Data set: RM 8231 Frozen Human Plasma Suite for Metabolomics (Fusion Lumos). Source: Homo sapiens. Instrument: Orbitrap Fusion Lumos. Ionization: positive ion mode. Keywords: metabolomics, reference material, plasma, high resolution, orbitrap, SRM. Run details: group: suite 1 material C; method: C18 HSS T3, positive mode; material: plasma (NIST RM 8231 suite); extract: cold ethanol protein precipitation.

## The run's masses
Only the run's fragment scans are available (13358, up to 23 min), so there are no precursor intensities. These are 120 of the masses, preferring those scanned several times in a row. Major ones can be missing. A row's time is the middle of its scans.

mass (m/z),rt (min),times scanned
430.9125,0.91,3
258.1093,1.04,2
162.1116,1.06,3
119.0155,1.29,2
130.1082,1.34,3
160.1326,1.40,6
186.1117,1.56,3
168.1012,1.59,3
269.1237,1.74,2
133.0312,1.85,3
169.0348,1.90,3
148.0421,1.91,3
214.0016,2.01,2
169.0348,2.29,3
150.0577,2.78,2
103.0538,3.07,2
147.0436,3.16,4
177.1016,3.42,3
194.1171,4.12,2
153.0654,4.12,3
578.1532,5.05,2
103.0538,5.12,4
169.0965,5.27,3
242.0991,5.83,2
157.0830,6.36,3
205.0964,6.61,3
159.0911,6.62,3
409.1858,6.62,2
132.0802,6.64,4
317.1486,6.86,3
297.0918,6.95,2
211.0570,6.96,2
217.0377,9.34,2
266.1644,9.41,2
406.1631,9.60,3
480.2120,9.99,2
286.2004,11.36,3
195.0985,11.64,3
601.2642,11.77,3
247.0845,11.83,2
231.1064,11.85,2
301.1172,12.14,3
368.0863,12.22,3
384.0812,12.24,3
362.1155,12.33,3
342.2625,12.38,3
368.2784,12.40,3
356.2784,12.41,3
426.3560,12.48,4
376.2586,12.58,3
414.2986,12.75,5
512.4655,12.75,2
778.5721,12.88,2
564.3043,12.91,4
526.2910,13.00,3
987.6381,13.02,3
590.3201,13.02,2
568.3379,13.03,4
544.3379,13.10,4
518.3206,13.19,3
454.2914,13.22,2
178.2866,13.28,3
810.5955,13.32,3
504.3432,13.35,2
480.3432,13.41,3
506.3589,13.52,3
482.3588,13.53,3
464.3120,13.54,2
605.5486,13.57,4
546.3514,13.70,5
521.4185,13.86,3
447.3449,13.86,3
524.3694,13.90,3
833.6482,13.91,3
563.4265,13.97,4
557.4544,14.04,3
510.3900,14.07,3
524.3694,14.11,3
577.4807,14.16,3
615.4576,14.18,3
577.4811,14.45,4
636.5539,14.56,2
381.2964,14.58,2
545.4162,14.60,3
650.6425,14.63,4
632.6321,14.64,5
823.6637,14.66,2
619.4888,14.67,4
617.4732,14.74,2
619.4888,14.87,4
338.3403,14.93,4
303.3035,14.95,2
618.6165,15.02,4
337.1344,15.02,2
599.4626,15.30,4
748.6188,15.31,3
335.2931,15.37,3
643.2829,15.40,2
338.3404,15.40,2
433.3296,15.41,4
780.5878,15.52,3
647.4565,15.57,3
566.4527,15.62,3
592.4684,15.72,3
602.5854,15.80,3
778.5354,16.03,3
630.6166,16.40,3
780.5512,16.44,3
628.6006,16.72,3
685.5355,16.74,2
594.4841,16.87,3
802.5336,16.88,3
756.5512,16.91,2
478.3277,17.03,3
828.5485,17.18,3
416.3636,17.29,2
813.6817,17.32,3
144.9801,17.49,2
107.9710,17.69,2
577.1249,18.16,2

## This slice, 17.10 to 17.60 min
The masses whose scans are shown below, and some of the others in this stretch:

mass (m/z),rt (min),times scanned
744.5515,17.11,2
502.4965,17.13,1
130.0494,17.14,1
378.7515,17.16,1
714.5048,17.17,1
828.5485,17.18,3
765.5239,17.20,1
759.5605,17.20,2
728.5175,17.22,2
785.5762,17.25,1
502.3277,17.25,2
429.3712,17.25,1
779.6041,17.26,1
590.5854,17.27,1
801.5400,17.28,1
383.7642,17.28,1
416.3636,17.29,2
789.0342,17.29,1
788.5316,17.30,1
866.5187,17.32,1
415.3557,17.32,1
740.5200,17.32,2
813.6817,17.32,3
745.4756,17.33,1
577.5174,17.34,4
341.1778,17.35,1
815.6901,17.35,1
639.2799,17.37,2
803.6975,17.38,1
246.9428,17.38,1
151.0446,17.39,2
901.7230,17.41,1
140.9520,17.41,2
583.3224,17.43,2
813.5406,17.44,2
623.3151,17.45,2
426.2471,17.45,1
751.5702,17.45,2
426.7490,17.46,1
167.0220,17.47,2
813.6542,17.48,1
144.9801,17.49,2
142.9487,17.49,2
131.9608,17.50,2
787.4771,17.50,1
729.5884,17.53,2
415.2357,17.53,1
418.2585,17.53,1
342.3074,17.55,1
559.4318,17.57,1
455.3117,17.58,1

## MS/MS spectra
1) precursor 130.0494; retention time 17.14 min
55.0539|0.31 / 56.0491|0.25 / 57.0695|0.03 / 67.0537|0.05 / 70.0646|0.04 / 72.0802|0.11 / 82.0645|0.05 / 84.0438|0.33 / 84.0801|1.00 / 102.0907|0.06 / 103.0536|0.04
Ion C5H8NO3+, likely [M+H]+ of C5H7NO3; structure open. Some main peaks are unassigned, so the spectrum may be mixed.

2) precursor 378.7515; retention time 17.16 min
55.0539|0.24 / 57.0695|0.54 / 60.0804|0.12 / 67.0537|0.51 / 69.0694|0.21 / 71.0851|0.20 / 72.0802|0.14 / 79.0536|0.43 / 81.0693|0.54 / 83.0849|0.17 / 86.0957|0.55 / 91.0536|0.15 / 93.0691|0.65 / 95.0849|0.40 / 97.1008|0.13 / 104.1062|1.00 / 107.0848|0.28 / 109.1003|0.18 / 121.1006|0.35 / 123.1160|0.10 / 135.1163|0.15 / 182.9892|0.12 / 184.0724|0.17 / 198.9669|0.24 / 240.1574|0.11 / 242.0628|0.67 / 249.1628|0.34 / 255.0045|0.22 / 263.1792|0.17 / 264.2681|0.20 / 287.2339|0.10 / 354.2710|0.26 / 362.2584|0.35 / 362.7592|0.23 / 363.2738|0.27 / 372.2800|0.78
Small ions: 135.1163 C10H15+, 123.1160 C9H15+, 121.1006 C9H13+, 109.1003 C8H13+, 107.0848 C8H11+, 104.1062 C5H14NO+, 97.1008 C7H13+, 95.0849 C7H11+, 93.0691 C7H9+, 91.0536 C7H7+, 86.0957 C5H12N+, 83.0849 C6H11+, 81.0693 C6H9+, 79.0536 C6H7+, 72.0802 C4H10N+, 71.0851 C5H11+, 69.0694 C5H9+, 67.0537 C5H7+, 60.0804 C3H10N+, 57.0695 C4H9+, 55.0539 C4H7+. Often a marker: 104.1062 (choline); isomers are possible. No confident formula. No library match.

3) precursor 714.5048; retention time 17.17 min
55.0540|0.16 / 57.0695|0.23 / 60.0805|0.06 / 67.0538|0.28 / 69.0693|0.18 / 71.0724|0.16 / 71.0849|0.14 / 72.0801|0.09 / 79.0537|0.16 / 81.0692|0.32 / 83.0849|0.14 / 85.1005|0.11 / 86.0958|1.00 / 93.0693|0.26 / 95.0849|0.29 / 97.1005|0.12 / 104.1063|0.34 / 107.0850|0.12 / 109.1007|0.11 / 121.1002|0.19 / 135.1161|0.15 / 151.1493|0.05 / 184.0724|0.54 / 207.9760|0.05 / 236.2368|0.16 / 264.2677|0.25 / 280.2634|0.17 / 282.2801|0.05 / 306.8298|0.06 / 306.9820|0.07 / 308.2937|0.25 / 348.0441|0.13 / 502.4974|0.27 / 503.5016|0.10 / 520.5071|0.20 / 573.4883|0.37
Best ion formula, uncertain: C39H73NO8P+. Likely class: Glycerophospholipids.
Fragment ions: m/z 308.2937 C20H38NO+; m/z 264.2677 C18H34N+; m/z 184.0724 C5H15NO4P+; m/z 135.1161 C10H15+; m/z 121.1002 C9H13+; m/z 109.1007 C8H13+; m/z 107.0850 C8H11+; m/z 104.1063 C5H14NO+; m/z 97.1005 C7H13+; m/z 95.0849 C7H11+; m/z 93.0693 C7H9+; m/z 86.0958 C5H12N+; m/z 85.1005 C6H13+; m/z 83.0849 C6H11+; m/z 81.0692 C6H9+; m/z 79.0537 C6H7+; m/z 72.0801 C4H10N+; m/z 71.0849 C5H11+; m/z 69.0693 C5H9+; m/z 67.0538 C5H7+; m/z 60.0805 C3H10N+; m/z 57.0695 C4H9+; m/z 55.0540 C4H7+

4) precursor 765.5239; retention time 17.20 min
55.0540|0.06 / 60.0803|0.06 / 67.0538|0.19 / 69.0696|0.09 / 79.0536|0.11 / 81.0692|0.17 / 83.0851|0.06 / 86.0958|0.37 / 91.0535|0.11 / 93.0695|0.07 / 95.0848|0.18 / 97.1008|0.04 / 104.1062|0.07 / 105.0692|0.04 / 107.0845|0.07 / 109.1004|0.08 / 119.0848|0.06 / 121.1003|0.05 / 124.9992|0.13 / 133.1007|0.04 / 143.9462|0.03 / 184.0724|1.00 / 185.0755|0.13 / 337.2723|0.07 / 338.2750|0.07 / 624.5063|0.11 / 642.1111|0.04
Best ion formula, uncertain: C43H75NO8P+. The selected precursor is its M+1 isotope peak.

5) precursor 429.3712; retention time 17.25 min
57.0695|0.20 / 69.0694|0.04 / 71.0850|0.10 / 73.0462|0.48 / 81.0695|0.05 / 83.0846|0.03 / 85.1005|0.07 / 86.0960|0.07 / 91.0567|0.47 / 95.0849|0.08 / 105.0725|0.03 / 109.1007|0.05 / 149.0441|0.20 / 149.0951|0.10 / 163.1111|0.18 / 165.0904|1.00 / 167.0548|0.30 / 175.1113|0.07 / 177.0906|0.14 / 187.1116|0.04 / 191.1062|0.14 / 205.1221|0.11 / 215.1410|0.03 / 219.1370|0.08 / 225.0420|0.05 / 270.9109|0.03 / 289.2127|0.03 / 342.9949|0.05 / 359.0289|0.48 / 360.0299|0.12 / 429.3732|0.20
Best ion formula, uncertain: C29H49O2+.

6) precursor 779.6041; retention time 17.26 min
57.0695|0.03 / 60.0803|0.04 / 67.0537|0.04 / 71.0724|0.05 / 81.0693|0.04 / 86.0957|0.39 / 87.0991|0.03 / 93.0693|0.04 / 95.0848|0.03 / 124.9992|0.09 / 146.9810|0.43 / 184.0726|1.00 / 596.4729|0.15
Tentatively the lipid SM 40:5;O2 (C45H83N2O6P, [M+H]+).
Fragment ions: m/z 184.0726 C5H15NO4P+; m/z 124.9992 C2H6O4P+; m/z 86.0957 C5H12N+; m/z 81.0693 C6H9+; m/z 60.0803 C3H10N+

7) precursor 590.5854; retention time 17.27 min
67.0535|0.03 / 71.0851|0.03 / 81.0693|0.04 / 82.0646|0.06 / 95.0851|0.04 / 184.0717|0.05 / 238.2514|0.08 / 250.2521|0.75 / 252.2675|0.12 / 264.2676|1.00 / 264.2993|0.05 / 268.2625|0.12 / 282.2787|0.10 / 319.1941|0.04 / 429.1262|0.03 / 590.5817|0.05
Lipid: Cer 39:1;O2 (C39H77NO3, [M+H-H2O]+).
Fragment ions: m/z 590.5817 precursor; m/z 268.2625 C17H34NO+; m/z 264.2676 C18H34N+; m/z 252.2675 C17H34N+; m/z 250.2521 C17H32N+; m/z 238.2514 C16H32N+; m/z 95.0851 C7H11+; m/z 82.0646 C5H8N+

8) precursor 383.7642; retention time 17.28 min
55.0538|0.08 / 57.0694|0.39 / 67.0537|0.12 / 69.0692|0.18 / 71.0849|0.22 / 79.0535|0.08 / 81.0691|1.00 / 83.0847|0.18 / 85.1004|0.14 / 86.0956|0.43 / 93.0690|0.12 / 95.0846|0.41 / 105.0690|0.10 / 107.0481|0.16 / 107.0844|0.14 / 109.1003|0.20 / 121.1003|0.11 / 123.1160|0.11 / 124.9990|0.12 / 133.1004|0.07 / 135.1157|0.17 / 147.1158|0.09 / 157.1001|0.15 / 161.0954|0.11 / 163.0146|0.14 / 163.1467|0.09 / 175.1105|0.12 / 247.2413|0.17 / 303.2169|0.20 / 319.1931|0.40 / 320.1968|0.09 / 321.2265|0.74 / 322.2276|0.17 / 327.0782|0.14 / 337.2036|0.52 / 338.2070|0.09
Small ions: 163.1467 C12H19+, 157.1001 C12H13+, 147.1158 C11H15+, 135.1157 C10H15+, 133.1004 C10H13+, 123.1160 C9H15+, 121.1003 C9H13+, 109.1003 C8H13+, 107.0844 C8H11+, 107.0481 C7H7O+, 105.0690 C8H9+, 95.0846 C7H11+, 93.0690 C7H9+, 86.0956 C5H12N+, 85.1004 C6H13+, 83.0847 C6H11+, 81.0691 C6H9+, 79.0535 C6H7+, 71.0849 C5H11+, 69.0692 C5H9+, 67.0537 C5H7+, 57.0694 C4H9+, 55.0538 C4H7+. Often a marker: 86.0956 (leucine or isoleucine immonium); isomers are possible. No confident formula. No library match.

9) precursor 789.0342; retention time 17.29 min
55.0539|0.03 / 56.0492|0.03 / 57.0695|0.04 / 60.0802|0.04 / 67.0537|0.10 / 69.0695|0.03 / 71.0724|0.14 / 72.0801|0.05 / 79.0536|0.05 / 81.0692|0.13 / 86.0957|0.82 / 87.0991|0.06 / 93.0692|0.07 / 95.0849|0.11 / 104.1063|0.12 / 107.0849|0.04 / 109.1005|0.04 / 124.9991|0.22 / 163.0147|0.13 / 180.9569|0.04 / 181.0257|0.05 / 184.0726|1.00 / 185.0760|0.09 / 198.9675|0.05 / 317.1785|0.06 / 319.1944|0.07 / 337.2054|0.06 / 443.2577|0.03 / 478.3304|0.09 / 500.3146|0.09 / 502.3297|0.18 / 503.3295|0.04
Small ions: 104.1063 C5H14NO+, 95.0849 C7H11+, 93.0692 C7H9+, 86.0957 C5H12N+, 81.0692 C6H9+, 72.0801 C4H10N+, 67.0537 C5H7+. No confident formula. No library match.

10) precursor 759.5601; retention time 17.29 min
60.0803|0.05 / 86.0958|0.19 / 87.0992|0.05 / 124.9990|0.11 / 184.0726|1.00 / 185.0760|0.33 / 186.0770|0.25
Small ions: 86.0958 C5H12N+. Formula candidates: C41H80N2O8P+ 0.08. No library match.

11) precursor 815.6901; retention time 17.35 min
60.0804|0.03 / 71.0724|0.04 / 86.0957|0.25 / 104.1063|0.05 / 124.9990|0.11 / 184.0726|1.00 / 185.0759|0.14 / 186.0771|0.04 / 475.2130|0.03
Likely the lipid SM 42:2;O2 (C47H93N2O6P, [M+H]+). The selected precursor is its M+2 isotope peak.

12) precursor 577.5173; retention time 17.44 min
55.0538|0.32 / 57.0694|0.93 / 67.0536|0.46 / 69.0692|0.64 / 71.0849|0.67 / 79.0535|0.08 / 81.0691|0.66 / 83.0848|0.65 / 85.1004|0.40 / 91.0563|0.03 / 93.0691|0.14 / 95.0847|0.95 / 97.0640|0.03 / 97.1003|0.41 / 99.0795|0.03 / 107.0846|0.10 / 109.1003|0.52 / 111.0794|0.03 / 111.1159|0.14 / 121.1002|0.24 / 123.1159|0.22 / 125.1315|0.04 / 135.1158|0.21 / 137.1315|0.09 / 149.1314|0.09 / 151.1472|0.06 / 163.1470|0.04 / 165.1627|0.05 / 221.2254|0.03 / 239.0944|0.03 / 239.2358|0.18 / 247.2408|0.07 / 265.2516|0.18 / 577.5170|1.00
Ion formula C37H69O4+; adduct and structure open. Likely class: Glycerolipids.
Fragment ions: m/z 577.5170 precursor; m/z 265.2516 C18H33O+; m/z 247.2408 C18H31+; m/z 239.2358 C16H31O+; m/z 165.1627 C12H21+; m/z 151.1472 C11H19+; m/z 149.1314 C11H17+; m/z 137.1315 C10H17+; m/z 135.1158 C10H15+; m/z 123.1159 C9H15+; m/z 121.1002 C9H13+; m/z 111.1159 C8H15+; m/z 109.1003 C8H13+; m/z 107.0846 C8H11+; m/z 97.1003 C7H13+; m/z 95.0847 C7H11+; m/z 93.0691 C7H9+; m/z 85.1004 C6H13+; m/z 83.0848 C6H11+; m/z 81.0691 C6H9+; m/z 79.0535 C6H7+; m/z 71.0849 C5H11+; m/z 69.0692 C5H9+; m/z 67.0536 C5H7+; m/z 57.0694 C4H9+; m/z 55.0538 C4H7+

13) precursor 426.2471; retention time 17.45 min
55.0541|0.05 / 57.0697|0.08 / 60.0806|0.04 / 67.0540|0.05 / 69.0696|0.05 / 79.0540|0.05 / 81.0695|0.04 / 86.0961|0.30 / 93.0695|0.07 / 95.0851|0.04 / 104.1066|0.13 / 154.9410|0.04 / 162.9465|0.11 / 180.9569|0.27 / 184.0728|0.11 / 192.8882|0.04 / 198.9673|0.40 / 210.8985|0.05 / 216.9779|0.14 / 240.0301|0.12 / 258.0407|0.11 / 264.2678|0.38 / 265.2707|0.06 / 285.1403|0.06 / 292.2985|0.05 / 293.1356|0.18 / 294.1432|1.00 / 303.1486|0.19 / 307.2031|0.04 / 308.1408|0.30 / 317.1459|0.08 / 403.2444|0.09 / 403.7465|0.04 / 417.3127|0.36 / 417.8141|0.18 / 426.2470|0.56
Small ions: 104.1066 C5H14NO+, 93.0695 C7H9+, 86.0961 C5H12N+, 79.0540 C6H7+, 57.0697 C4H9+. No confident formula. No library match.

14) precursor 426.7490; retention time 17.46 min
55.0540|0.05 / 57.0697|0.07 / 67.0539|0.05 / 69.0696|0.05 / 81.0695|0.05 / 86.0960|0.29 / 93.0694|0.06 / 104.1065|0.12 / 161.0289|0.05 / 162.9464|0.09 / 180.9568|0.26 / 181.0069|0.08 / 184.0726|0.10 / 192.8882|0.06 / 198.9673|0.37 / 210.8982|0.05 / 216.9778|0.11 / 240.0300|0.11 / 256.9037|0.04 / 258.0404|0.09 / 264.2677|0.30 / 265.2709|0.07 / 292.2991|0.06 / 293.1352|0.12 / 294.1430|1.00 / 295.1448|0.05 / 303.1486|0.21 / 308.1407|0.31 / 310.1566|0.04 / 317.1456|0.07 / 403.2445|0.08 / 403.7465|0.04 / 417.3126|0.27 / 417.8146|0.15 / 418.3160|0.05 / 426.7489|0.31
Small ions: 104.1065 C5H14NO+, 93.0694 C7H9+, 86.0960 C5H12N+, 57.0697 C4H9+. No confident formula. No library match.

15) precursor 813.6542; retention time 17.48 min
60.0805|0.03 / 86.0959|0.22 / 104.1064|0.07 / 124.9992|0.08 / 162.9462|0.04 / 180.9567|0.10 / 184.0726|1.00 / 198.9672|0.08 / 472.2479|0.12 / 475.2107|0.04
Small ions: 104.1064 C5H14NO+, 86.0959 C5H12N+. No confident formula. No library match.

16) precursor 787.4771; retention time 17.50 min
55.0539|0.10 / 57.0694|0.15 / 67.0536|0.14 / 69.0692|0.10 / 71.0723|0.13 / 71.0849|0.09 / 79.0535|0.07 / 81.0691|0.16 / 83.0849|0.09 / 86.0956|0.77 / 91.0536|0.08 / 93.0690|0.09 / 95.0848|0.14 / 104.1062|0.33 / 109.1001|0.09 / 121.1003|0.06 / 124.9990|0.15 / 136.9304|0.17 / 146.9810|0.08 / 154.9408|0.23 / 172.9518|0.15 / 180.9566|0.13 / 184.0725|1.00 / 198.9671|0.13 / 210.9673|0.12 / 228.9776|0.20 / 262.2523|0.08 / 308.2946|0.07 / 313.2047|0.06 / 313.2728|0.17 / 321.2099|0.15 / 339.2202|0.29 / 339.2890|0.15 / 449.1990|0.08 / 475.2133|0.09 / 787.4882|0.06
Small ions: 121.1003 C9H13+, 109.1001 C8H13+, 104.1062 C5H14NO+, 95.0848 C7H11+, 93.0690 C7H9+, 91.0536 C7H7+, 86.0956 C5H12N+, 83.0849 C6H11+, 81.0691 C6H9+, 79.0535 C6H7+, 71.0849 C5H11+, 69.0692 C5H9+, 67.0536 C5H7+, 57.0694 C4H9+, 55.0539 C4H7+. Often a marker: 104.1062 (choline); isomers are possible. No confident formula. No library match.

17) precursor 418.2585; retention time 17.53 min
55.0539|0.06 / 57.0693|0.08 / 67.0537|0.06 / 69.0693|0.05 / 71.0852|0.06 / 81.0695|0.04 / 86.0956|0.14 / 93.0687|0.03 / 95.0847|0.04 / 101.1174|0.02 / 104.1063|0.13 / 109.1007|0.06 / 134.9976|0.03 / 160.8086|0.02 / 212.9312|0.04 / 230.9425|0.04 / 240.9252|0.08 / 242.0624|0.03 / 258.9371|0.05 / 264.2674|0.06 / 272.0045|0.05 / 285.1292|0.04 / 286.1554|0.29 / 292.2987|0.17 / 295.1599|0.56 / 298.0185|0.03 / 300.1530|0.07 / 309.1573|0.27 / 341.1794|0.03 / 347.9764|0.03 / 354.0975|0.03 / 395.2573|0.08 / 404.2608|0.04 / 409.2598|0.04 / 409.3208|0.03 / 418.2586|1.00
Small ions: 109.1007 C8H13+, 104.1063 C5H14NO+, 95.0847 C7H11+, 86.0956 C5H12N+, 81.0695 C6H9+, 71.0852 C5H11+, 69.0693 C5H9+, 67.0537 C5H7+, 57.0693 C4H9+, 55.0539 C4H7+. Often a marker: 104.1063 (choline), 86.0956 (leucine or isoleucine immonium); isomers are possible. No confident formula. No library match.

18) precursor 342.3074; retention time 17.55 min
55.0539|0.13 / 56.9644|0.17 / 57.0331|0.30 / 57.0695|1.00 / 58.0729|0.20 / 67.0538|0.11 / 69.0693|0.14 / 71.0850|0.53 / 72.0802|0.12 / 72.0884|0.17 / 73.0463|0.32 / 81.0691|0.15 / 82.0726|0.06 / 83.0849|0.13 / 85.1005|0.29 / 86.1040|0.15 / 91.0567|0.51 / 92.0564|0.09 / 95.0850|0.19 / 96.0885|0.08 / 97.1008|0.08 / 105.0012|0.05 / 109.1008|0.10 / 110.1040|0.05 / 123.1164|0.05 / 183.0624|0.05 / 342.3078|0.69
Likely the lipid MG 18:0 (C21H42O4, [M+H-H2O]+). The selected precursor is its M+1 isotope peak.

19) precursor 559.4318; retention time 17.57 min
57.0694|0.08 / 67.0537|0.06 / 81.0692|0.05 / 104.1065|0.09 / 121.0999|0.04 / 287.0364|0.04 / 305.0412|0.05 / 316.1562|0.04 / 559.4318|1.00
Best ion formula, uncertain: C33H60NaO5+.
Fragment ions: m/z 559.4318 precursor; m/z 121.0999 C9H13+; m/z 81.0692 C6H9+; m/z 67.0537 C5H7+; m/z 57.0694 C4H9+

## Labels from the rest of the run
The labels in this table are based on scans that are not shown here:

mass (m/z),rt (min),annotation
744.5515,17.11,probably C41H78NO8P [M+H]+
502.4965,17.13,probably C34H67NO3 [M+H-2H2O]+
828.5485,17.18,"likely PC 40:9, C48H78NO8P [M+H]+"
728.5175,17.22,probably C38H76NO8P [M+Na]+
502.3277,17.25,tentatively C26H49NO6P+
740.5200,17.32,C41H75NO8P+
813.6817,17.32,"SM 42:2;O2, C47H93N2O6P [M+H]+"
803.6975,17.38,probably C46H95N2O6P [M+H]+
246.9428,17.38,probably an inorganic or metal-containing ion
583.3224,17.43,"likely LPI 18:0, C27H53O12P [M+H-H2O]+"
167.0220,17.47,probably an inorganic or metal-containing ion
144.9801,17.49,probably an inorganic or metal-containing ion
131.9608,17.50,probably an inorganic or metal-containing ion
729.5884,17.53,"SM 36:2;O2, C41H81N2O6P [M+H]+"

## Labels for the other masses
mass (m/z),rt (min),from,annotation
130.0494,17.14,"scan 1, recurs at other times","probably C5H7NO3 [M+H]+ (the spectrum may be mixed) (perhaps background, or a peak's tail)"
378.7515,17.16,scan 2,unknown
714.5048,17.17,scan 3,tentatively C39H73NO8P+
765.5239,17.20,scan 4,perhaps an isotope peak of C43H75NO8P+
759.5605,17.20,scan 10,unknown
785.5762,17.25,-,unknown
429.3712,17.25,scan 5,tentatively C29H49O2+
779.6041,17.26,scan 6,"tentatively SM 40:5;O2, C45H83N2O6P [M+H]+"
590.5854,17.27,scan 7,"Cer 39:1;O2, C39H77NO3 [M+H-H2O]+"
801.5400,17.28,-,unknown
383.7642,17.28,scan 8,unknown
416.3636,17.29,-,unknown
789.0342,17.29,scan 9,unknown
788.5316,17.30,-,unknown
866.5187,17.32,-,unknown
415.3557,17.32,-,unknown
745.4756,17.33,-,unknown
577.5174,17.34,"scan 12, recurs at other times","C37H69O4+ (perhaps background, or a peak's tail)"
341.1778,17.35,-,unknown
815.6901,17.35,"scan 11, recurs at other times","perhaps an isotope peak of C47H94N2O6P+ (perhaps background, or a peak's tail)"
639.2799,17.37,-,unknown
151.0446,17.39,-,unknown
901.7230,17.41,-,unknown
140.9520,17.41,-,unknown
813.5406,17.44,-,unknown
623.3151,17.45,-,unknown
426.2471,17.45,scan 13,unknown
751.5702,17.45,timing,probably [M+Na]+ of the molecule that gives 729.5884 (SM 36:2;O2)
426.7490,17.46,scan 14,unknown
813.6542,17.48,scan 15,unknown
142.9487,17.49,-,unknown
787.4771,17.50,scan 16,unknown
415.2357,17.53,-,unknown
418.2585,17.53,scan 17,unknown
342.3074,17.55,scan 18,perhaps an isotope peak of C21H41O3+
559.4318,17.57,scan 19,tentatively C33H60NaO5+
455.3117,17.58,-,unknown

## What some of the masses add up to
- At 17.53 min, 2 masses probably come from one molecule, SM 36:2;O2 (C41H81N2O6P): 729.5884 [M+H]+ and 751.5702 [M+Na]+.